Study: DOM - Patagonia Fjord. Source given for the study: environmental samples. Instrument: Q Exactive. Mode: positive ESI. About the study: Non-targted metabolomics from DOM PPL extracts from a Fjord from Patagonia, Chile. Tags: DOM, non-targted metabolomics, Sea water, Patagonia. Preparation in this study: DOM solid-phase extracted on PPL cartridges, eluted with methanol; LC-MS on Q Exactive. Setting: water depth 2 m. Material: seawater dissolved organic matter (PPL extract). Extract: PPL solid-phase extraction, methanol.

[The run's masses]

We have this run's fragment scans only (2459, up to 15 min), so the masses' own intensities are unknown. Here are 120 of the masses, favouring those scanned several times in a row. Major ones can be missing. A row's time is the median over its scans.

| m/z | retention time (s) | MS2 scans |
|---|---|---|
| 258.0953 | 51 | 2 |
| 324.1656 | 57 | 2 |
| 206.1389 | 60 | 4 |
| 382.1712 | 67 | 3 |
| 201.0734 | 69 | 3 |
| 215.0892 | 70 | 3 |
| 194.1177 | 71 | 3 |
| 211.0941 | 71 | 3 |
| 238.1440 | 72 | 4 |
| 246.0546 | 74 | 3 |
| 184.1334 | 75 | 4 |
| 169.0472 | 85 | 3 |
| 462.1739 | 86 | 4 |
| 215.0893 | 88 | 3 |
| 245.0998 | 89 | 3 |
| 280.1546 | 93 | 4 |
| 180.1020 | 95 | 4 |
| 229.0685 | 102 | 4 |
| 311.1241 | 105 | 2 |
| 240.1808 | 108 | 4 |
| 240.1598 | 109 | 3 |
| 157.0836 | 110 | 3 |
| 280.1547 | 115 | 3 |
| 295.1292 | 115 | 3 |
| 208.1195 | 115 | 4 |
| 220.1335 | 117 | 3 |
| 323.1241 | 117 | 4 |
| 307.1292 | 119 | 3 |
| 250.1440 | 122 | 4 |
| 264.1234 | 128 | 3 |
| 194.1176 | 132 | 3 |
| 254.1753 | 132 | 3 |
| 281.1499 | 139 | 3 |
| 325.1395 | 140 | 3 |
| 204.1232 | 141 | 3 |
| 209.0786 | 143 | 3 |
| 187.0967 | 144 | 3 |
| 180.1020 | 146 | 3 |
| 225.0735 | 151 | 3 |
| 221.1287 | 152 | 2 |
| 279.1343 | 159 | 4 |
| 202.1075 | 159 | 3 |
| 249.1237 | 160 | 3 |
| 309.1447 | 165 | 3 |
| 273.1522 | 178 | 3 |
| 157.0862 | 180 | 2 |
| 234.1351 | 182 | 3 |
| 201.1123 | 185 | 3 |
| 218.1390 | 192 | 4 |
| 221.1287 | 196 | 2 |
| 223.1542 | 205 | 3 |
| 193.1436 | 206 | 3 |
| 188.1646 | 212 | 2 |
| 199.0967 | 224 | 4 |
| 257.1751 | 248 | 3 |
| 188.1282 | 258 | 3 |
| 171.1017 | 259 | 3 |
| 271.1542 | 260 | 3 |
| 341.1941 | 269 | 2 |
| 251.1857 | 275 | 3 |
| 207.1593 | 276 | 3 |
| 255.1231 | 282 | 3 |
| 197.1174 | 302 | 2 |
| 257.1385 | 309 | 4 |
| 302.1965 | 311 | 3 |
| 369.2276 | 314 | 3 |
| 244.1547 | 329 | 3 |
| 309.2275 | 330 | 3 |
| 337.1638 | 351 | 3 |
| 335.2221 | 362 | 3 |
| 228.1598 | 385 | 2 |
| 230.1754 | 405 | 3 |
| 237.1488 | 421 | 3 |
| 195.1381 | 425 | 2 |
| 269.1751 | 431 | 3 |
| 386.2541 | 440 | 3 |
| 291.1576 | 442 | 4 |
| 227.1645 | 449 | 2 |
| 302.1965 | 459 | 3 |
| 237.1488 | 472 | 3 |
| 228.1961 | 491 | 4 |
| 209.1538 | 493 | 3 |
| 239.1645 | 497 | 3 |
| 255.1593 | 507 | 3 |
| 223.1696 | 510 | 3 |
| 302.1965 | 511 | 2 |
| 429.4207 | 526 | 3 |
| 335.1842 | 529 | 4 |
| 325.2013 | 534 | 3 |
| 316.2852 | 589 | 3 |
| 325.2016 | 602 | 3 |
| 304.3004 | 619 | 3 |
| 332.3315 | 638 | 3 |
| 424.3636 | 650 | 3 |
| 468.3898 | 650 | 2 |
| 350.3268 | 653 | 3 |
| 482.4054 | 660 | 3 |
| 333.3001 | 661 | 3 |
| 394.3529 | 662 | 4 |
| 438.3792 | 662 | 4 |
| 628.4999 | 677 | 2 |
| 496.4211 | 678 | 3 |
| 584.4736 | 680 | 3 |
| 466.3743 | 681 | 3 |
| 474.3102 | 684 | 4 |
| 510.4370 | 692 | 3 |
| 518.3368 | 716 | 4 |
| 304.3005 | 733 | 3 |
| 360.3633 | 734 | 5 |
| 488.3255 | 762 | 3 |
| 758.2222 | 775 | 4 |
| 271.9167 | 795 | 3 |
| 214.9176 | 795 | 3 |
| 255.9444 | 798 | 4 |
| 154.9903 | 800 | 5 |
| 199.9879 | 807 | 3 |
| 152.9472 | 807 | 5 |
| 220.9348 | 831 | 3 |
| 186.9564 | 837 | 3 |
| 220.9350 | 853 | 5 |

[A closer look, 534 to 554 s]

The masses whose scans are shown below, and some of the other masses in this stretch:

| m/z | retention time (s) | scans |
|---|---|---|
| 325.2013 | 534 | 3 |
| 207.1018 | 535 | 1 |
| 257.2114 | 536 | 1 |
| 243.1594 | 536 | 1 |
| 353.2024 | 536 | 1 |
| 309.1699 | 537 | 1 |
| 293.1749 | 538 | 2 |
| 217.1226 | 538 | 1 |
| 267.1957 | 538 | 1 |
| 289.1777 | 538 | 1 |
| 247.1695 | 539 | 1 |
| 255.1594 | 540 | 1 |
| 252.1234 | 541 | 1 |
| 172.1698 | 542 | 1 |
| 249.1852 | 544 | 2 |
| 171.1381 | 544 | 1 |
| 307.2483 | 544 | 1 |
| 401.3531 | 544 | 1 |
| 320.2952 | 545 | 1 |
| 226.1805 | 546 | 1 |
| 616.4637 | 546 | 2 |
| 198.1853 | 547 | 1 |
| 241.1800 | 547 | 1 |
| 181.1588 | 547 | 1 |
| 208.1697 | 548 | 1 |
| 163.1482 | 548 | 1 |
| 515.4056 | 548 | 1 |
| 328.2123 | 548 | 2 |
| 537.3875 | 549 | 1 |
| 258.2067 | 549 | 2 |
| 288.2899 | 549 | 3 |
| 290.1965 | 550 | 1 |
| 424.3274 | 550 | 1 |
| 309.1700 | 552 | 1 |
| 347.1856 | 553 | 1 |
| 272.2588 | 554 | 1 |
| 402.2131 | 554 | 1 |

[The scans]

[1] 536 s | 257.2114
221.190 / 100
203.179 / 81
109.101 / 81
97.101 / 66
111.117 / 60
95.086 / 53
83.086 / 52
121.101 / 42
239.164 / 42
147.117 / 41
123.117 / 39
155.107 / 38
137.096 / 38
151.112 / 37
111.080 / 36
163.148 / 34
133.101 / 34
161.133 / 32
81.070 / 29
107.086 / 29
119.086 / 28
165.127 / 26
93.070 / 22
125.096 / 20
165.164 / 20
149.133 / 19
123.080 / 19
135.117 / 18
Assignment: Ion formula C15H29O3+; adduct and structure open.
Annotated peaks: 221.190 = C15H25O+ | 203.179 = C15H23+ | 165.164 = C12H21+ | 163.148 = C12H19+ | 161.133 = C12H17+ | 155.107 = C9H15O2+ | 137.096 = C9H13O+ | 135.117 = C10H15+ | 125.096 = C8H13O+ | 123.117 = C9H15+ | 119.086 = C9H11+ | 111.117 = C8H15+ | 111.080 = C7H11O+ | 109.101 = C8H13+ | 107.086 = C8H11+ | 97.101 = C7H13+ | 95.086 = C7H11+ | 93.070 = C7H9+ | 83.086 = C6H11+ | 81.070 = C6H9+

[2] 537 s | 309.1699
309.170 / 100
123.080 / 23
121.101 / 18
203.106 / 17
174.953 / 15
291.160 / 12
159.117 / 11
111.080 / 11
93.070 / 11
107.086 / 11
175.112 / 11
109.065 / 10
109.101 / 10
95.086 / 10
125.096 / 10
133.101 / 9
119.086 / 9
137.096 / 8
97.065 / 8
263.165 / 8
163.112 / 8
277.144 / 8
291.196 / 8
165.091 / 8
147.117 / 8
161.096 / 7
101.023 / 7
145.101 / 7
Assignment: Ion formula C17H25O5+; adduct and structure open.
Annotated peaks: 309.170 = C17H25O5+ (precursor) | 291.160 = C17H23O4+ | 277.144 = C16H21O4+ | 263.165 = C16H23O3+ | 203.106 = C13H15O2+ | 175.112 = C12H15O+ | 165.091 = C10H13O2+ | 163.112 = C11H15O+ | 161.096 = C11H13O+ | 159.117 = C12H15+ | 147.117 = C11H15+ | 145.101 = C11H13+ | 137.096 = C9H13O+ | 125.096 = C8H13O+ | 119.086 = C9H11+ | 111.080 = C7H11O+ | 109.101 = C8H13+ | 109.065 = C7H9O+ | 107.086 = C8H11+ | 101.023 = C4H5O3+ | 97.065 = C6H9O+ | 95.086 = C7H11+ | 93.070 = C7H9+

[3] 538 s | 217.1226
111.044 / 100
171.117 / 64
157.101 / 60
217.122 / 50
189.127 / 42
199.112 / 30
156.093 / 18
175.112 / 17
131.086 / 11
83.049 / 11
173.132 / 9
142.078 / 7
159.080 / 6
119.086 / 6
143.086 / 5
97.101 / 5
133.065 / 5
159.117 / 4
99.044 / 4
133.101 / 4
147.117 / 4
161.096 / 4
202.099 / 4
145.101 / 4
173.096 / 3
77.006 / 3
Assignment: Ion formula C14H17O2+; adduct and structure open.
Annotated peaks: 217.122 = C14H17O2+ (precursor) | 199.112 = C14H15O+ | 189.127 = C13H17O+ | 175.112 = C12H15O+ | 173.132 = C13H17+ | 171.117 = C13H15+ | 161.096 = C11H13O+ | 159.117 = C12H15+ | 159.080 = C11H11O+ | 157.101 = C12H13+ | 156.093 = C12H12+• | 147.117 = C11H15+ | 143.086 = C11H11+ | 133.065 = C9H9O+ | 131.086 = C10H11+ | 119.086 = C9H11+ | 111.044 = C6H7O2+ | 99.044 = C5H7O2+ | 97.101 = C7H13+ | 83.049 = C5H7O+

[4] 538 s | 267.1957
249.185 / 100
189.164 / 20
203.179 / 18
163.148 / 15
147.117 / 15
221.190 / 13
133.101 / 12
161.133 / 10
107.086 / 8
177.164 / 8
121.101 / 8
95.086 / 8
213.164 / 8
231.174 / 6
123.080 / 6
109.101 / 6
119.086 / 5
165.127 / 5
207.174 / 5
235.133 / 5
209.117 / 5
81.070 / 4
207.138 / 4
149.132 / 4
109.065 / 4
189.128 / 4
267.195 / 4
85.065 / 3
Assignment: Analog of FA 18:2;O; mass difference -30.0470, -C2H6. (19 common, 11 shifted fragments) That gives C16H26O3 ([M+H]+). Treat the relationship as a lead only.
Annotated peaks: 267.195 = C16H27O3+ (precursor) | 249.185 = C16H25O2+ | 231.174 = C16H23O+ | 221.190 = C15H25O+ | 213.164 = C16H21+ | 203.179 = C15H23+ | 177.164 = C13H21+ | 165.127 = C11H17O+ | 163.148 = C12H19+ | 161.133 = C12H17+ | 149.132 = C11H17+ | 147.117 = C11H15+ | 119.086 = C9H11+ | 109.101 = C8H13+ | 109.065 = C7H9O+ | 107.086 = C8H11+ | 95.086 = C7H11+ | 81.070 = C6H9+

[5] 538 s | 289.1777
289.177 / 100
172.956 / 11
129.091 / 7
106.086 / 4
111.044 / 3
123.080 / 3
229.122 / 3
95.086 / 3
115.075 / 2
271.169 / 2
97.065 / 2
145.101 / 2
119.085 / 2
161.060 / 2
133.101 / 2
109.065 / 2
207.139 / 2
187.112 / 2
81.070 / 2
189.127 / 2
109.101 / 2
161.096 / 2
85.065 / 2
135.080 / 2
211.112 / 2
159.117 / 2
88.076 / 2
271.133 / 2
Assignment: Elutes with scan 4, and the two masses fit one molecule, C16H26O3, as [M+H]+ there and [M+Na]+ here. So this ion is probably C16H26NaO3+.
Annotated peaks: 289.177 = C16H26NaO3+ (precursor) | 207.139 = C13H19O2+ | 189.127 = C13H17O+ | 187.112 = C13H15O+ | 161.096 = C11H13O+ | 159.117 = C12H15+ | 145.101 = C11H13+ | 129.091 = C7H13O2+ | 119.085 = C9H11+ | 115.075 = C6H11O2+ | 111.044 = C6H7O2+ | 109.101 = C8H13+ | 109.065 = C7H9O+ | 97.065 = C6H9O+ | 95.086 = C7H11+ | 85.065 = C5H9O+ | 81.070 = C6H9+

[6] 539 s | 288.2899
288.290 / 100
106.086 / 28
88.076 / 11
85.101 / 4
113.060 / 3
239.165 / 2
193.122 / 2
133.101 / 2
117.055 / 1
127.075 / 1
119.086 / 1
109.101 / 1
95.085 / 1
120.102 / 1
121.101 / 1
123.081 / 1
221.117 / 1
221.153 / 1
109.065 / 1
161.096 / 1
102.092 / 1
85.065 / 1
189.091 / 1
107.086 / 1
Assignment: Ion formula C17H38NO2+; adduct and structure open.
Annotated peaks: 288.290 = C17H38NO2+ (precursor) | 109.101 = C8H13+ | 95.085 = C7H11+ | 85.101 = C6H13+

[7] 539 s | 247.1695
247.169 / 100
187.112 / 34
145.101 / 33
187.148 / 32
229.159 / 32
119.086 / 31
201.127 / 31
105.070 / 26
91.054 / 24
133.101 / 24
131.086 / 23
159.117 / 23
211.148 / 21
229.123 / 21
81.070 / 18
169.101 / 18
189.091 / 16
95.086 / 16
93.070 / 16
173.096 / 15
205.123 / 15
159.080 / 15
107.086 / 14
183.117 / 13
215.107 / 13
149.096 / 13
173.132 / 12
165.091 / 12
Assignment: Ion formula C16H23O2+; adduct and structure open.
Annotated peaks: 247.169 = C16H23O2+ (precursor) | 229.159 = C16H21O+ | 211.148 = C16H19+ | 205.123 = C13H17O2+ | 201.127 = C14H17O+ | 189.091 = C12H13O2+ | 187.148 = C14H19+ | 187.112 = C13H15O+ | 183.117 = C14H15+ | 173.132 = C13H17+ | 173.096 = C12H13O+ | 169.101 = C13H13+ | 165.091 = C10H13O2+ | 159.117 = C12H15+ | 159.080 = C11H11O+ | 149.096 = C10H13O+ | 145.101 = C11H13+ | 131.086 = C10H11+ | 119.086 = C9H11+ | 107.086 = C8H11+ | 105.070 = C8H9+ | 95.086 = C7H11+ | 93.070 = C7H9+ | 91.054 = C7H7+ | 81.070 = C6H9+

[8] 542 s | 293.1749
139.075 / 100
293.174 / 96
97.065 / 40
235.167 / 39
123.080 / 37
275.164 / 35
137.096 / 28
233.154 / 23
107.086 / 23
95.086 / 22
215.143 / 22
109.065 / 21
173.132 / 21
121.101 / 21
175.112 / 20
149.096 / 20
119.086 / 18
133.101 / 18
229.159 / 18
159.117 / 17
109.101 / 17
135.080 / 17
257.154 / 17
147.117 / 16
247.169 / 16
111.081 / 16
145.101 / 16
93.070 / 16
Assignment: Best ion formula, uncertain: C17H25O4+.
Annotated peaks: 293.174 = C17H25O4+ (precursor) | 275.164 = C17H23O3+ | 257.154 = C17H21O2+ | 247.169 = C16H23O2+ | 233.154 = C15H21O2+ | 229.159 = C16H21O+ | 215.143 = C15H19O+ | 175.112 = C12H15O+ | 173.132 = C13H17+ | 159.117 = C12H15+ | 149.096 = C10H13O+ | 147.117 = C11H15+ | 145.101 = C11H13+ | 139.075 = C8H11O2+ | 137.096 = C9H13O+ | 119.086 = C9H11+ | 111.081 = C7H11O+ | 109.101 = C8H13+ | 109.065 = C7H9O+ | 107.086 = C8H11+ | 97.065 = C6H9O+ | 95.086 = C7H11+ | 93.070 = C7H9+

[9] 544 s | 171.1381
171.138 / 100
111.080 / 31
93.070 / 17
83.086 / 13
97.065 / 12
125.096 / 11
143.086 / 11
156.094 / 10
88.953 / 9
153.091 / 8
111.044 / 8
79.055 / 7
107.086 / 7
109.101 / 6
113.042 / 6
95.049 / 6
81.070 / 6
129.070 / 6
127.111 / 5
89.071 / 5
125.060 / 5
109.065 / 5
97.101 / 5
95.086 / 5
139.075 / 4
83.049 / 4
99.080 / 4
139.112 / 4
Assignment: C10H19O2+; most likely C10H18O2 as [M+H]+. No structure assigned.
Annotated peaks: 171.138 = C10H19O2+ (precursor) | 139.112 = C9H15O+ | 127.111 = C8H15O+ | 125.096 = C8H13O+ | 111.080 = C7H11O+ | 109.101 = C8H13+ | 109.065 = C7H9O+ | 107.086 = C8H11+ | 99.080 = C6H11O+ | 97.101 = C7H13+ | 97.065 = C6H9O+ | 95.086 = C7H11+ | 93.070 = C7H9+ | 83.086 = C6H11+ | 83.049 = C5H7O+ | 81.070 = C6H9+ | 79.055 = C6H7+

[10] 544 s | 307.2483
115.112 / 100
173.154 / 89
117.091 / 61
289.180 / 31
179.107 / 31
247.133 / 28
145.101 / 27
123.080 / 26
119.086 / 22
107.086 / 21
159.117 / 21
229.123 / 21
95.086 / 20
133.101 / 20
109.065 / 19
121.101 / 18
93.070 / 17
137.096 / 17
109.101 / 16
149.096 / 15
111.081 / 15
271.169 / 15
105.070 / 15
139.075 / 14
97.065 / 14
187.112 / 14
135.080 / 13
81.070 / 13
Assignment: C16H35O5+; most likely C16H34O5 as [M+H]+. No structure assigned. Class: Organooxygen compounds.
Possible structures for C16H34O5 [M+H]+ (probability): CCCCOCC(C)OCC(C)OCC(C)OCC(C)O 9% | 2-[2-[2-(2-butoxypropoxy)propoxy]propoxy]propan-1-ol, CCCCOC(C)COC(C)COC(C)COC(C)CO 3% | something else 88%
Annotated peaks: 173.154 = C10H21O2+ | 159.117 = C12H15+ | 149.096 = C10H13O+ | 145.101 = C11H13+ | 139.075 = C8H11O2+ | 137.096 = C9H13O+ | 119.086 = C9H11+ | 117.091 = C6H13O2+ | 115.112 = C7H15O+ | 111.081 = C7H11O+ | 109.101 = C8H13+ | 109.065 = C7H9O+ | 107.086 = C8H11+ | 105.070 = C8H9+ | 97.065 = C6H9O+ | 95.086 = C7H11+ | 93.070 = C7H9+ | 81.070 = C6H9+

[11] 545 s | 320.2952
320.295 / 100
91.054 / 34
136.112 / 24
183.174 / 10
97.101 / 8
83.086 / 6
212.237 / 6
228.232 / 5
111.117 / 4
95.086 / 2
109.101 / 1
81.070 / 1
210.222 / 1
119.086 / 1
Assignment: Ion formula C21H38NO+; adduct and structure open. Class: Benzene and substituted derivatives.
Annotated peaks: 320.295 = C21H38NO+ (precursor) | 228.232 = C14H30NO+ | 212.237 = C14H30N+ | 183.174 = C12H23O+ | 136.112 = C9H14N+ | 111.117 = C8H15+ | 109.101 = C8H13+ | 97.101 = C7H13+ | 95.086 = C7H11+ | 91.054 = C7H7+ | 83.086 = C6H11+ | 81.070 = C6H9+

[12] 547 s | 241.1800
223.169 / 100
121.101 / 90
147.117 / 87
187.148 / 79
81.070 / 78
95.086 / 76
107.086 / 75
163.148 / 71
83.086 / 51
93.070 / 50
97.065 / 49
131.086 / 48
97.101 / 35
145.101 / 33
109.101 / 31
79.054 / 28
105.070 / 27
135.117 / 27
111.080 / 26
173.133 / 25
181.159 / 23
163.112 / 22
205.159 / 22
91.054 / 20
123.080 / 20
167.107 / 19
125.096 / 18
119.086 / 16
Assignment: C14H25O3+; most likely C14H24O3 as [M+H]+. No structure assigned.
Annotated peaks: 223.169 = C14H23O2+ | 205.159 = C14H21O+ | 187.148 = C14H19+ | 181.159 = C12H21O+ | 173.133 = C13H17+ | 167.107 = C10H15O2+ | 163.148 = C12H19+ | 163.112 = C11H15O+ | 147.117 = C11H15+ | 145.101 = C11H13+ | 135.117 = C10H15+ | 131.086 = C10H11+ | 125.096 = C8H13O+ | 119.086 = C9H11+ | 111.080 = C7H11O+ | 109.101 = C8H13+ | 107.086 = C8H11+ | 105.070 = C8H9+ | 97.101 = C7H13+ | 97.065 = C6H9O+ | 95.086 = C7H11+ | 93.070 = C7H9+ | 91.054 = C7H7+ | 83.086 = C6H11+ | 81.070 = C6H9+ | 79.054 = C6H7+

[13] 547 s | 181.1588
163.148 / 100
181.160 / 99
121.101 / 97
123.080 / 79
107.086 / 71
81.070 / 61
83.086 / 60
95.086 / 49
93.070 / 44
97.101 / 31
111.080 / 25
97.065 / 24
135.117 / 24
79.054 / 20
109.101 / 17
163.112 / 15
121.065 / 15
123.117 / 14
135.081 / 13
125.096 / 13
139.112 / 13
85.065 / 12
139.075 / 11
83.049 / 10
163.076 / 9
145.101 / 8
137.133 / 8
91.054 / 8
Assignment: Ion formula C12H21O+; adduct and structure open.
Annotated peaks: 181.160 = C12H21O+ (precursor) | 163.148 = C12H19+ | 139.112 = C9H15O+ | 137.133 = C10H17+ | 135.117 = C10H15+ | 125.096 = C8H13O+ | 123.117 = C9H15+ | 111.080 = C7H11O+ | 109.101 = C8H13+ | 107.086 = C8H11+ | 97.101 = C7H13+ | 97.065 = C6H9O+ | 95.086 = C7H11+ | 93.070 = C7H9+ | 91.054 = C7H7+ | 85.065 = C5H9O+ | 83.086 = C6H11+ | 83.049 = C5H7O+ | 81.070 = C6H9+ | 79.054 = C6H7+

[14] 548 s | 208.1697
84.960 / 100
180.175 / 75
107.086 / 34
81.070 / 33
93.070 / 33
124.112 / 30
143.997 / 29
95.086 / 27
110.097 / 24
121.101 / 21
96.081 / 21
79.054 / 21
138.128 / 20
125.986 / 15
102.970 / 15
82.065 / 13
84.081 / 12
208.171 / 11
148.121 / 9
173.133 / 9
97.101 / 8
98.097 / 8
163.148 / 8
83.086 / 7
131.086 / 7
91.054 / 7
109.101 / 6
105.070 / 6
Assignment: Best ion formula, uncertain: C13H22NO+.
Annotated peaks: 208.171 = C13H22NO+ (precursor) | 180.175 = C12H22N+ | 173.133 = C13H17+ | 163.148 = C12H19+ | 138.128 = C9H16N+ | 131.086 = C10H11+ | 124.112 = C8H14N+ | 110.097 = C7H12N+ | 109.101 = C8H13+ | 107.086 = C8H11+ | 105.070 = C8H9+ | 98.097 = C6H12N+ | 97.101 = C7H13+ | 96.081 = C6H10N+ | 95.086 = C7H11+ | 93.070 = C7H9+ | 91.054 = C7H7+ | 84.081 = C5H10N+ | 83.086 = C6H11+ | 82.065 = C5H8N+ | 81.070 = C6H9+ | 79.054 = C6H7+

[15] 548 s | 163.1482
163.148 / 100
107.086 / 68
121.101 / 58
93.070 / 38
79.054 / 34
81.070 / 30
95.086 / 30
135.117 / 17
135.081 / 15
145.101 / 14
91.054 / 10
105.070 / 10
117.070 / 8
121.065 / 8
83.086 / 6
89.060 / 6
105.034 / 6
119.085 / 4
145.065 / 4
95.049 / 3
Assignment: Ion formula C12H19+; adduct and structure open. Possibly formed in the source.
Annotated peaks: 163.148 = C12H19+ (precursor) | 135.117 = C10H15+ | 119.085 = C9H11+ | 107.086 = C8H11+ | 105.070 = C8H9+ | 95.086 = C7H11+ | 93.070 = C7H9+ | 91.054 = C7H7+ | 83.086 = C6H11+ | 81.070 = C6H9+ | 79.054 = C6H7+

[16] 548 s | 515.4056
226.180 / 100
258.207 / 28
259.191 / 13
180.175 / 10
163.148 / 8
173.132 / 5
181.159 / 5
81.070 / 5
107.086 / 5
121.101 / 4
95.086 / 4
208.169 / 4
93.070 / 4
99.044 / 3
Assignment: Best ion formula, uncertain: C28H55N2O6+.
Possible structures for C14H27NO3 [2M+H]+ (probability): COC(=O)CCCCCCCCCCCC(N)=O (in silico) 12% | 14-amino-14-oxotetradecanoic acid, NC(=O)CCCCCCCCCCCCC(=O)O (in silico) 5% | something else 83%
Annotated peaks: 259.191 = C14H27O4+ | 258.207 = C14H28NO3+ | 226.180 = C13H24NO2+ | 181.159 = C12H21O+ | 180.175 = C12H22N+ | 173.132 = C13H17+ | 163.148 = C12H19+ | 107.086 = C8H11+ | 95.086 = C7H11+ | 81.070 = C6H9+

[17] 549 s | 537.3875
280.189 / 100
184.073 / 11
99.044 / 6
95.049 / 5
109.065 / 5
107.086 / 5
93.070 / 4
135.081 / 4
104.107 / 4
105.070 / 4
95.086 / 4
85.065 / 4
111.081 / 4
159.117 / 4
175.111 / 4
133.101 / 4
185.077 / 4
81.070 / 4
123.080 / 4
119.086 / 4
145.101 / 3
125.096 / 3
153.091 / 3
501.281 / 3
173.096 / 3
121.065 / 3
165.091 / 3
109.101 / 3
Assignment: Best ion formula, uncertain: C28H54N2NaO6+. This ion alone may not settle the call.
Annotated peaks: 280.189 = C14H27NNaO3+ | 109.065 = C7H9O+ | 107.086 = C8H11+ | 105.070 = C8H9+ | 104.107 = C5H14NO+ | 99.044 = C5H7O2+ | 95.086 = C7H11+ | 95.049 = C6H7O+ | 93.070 = C7H9+

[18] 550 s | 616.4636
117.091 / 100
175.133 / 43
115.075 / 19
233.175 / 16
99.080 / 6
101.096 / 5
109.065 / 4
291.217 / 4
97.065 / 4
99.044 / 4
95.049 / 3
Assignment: PPG (10), CC(O)COC(C)COC(C)COC(C)COC(C)COC(C)COC(C)COC(C)COC(C)COC(C)CO or a close isomer (C30H62O11, [M+NH4]+). Class: Organooxygen compounds.
Possible structures for C30H62O11 [M+NH4]+ (probability): PPG (10), CC(O)COC(C)COC(C)COC(C)COC(C)COC(C)COC(C)COC(C)COC(C)COC(C)CO 47% | CC(O)COC(C)COC(C)COC(C)COC(C)COCC(C)OCC(C)OCC(C)OCC(C)OCC(C)O 10% | something else 43%
Annotated peaks: 291.217 = C15H31O5+ | 233.175 = C12H25O4+ | 175.133 = C9H19O3+ | 117.091 = C6H13O2+ | 115.075 = C6H11O2+ | 109.065 = C7H9O+ | 101.096 = C6H13O+ | 99.080 = C6H11O+

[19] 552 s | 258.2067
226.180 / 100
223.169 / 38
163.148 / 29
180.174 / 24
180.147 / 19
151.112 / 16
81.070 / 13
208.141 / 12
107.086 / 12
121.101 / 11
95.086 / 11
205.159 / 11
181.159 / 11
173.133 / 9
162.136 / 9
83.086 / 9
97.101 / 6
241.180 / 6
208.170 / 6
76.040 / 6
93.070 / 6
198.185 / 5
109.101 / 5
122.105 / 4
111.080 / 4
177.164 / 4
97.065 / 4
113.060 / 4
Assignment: Comes out with scan 12, and together they fit one molecule, C14H24O3, as [M+H]+ there and [M+NH4]+ here. So this ion is probably C14H28NO3+.
Annotated peaks: 241.180 = C14H25O3+ | 226.180 = C13H24NO2+ | 223.169 = C14H23O2+ | 208.170 = C13H22NO+ | 205.159 = C14H21O+ | 198.185 = C12H24NO+ | 181.159 = C12H21O+ | 180.174 = C12H22N+ | 177.164 = C13H21+ | 173.133 = C13H17+ | 163.148 = C12H19+ | 113.060 = C6H9O2+ | 111.080 = C7H11O+ | 109.101 = C8H13+ | 107.086 = C8H11+ | 97.101 = C7H13+ | 97.065 = C6H9O+ | 95.086 = C7H11+ | 93.070 = C7H9+ | 83.086 = C6H11+ | 81.070 = C6H9+ | 76.040 = C2H6NO2+

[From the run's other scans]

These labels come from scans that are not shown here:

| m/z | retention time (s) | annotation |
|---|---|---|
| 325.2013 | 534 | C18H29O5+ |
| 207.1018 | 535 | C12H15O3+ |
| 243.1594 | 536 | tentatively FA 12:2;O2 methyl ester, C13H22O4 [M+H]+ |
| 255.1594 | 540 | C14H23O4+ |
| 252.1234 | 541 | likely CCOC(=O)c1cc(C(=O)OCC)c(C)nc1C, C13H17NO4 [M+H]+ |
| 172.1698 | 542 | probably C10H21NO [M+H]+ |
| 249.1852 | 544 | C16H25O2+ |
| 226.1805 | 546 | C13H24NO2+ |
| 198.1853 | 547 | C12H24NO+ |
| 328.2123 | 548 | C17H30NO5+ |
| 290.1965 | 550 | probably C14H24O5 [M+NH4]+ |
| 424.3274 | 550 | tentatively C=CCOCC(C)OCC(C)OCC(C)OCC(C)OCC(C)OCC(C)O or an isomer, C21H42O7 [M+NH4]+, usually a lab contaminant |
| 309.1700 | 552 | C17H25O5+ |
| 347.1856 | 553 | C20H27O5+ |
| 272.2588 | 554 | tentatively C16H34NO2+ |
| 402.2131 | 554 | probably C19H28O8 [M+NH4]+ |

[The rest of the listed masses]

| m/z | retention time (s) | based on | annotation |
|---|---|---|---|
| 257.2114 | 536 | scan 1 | C15H29O3+ |
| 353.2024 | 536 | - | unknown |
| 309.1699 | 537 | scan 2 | C17H25O5+ |
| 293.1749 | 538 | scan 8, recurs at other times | tentatively C17H25O4+ (perhaps background, or a peak's tail) |
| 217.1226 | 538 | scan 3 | C14H17O2+ |
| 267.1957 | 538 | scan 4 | probably C16H26O3 [M+H]+ |
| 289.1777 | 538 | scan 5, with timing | probably [M+Na]+ of the molecule that gives 267.1957 (C16H26O3) |
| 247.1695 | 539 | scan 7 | C16H23O2+ |
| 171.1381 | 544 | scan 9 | probably C10H18O2 [M+H]+ |
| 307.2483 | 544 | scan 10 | probably C16H34O5 [M+H]+ |
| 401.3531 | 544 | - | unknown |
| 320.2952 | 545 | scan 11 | C21H38NO+ |
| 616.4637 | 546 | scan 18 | PPG (10) or an isomer, C30H62O11 [M+NH4]+, usually a lab contaminant |
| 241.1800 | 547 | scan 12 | probably C14H24O3 [M+H]+ |
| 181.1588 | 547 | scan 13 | C12H21O+ |
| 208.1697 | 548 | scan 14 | tentatively C13H22NO+ |
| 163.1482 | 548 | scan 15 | C12H19+ |
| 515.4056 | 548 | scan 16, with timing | probably [2M+H]+ of the molecule that gives 258.2067 (C14H27NO3) |
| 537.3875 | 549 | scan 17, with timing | probably [2M+Na]+ of the molecule that gives 258.2067 (C14H27NO3) |
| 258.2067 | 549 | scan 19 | probably C14H27NO3 [M+H]+ |
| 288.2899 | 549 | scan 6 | C17H38NO2+ |

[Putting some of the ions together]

- At 538 s, 2 masses probably come from one molecule, C16H26O3: 267.1957 [M+H]+ and 289.1777 [M+Na]+.
- At 549 s, 3 masses probably come from one molecule, C14H27NO3: 258.2067 [M+H]+, 515.4056 [2M+H]+ and 537.3875 [2M+Na]+.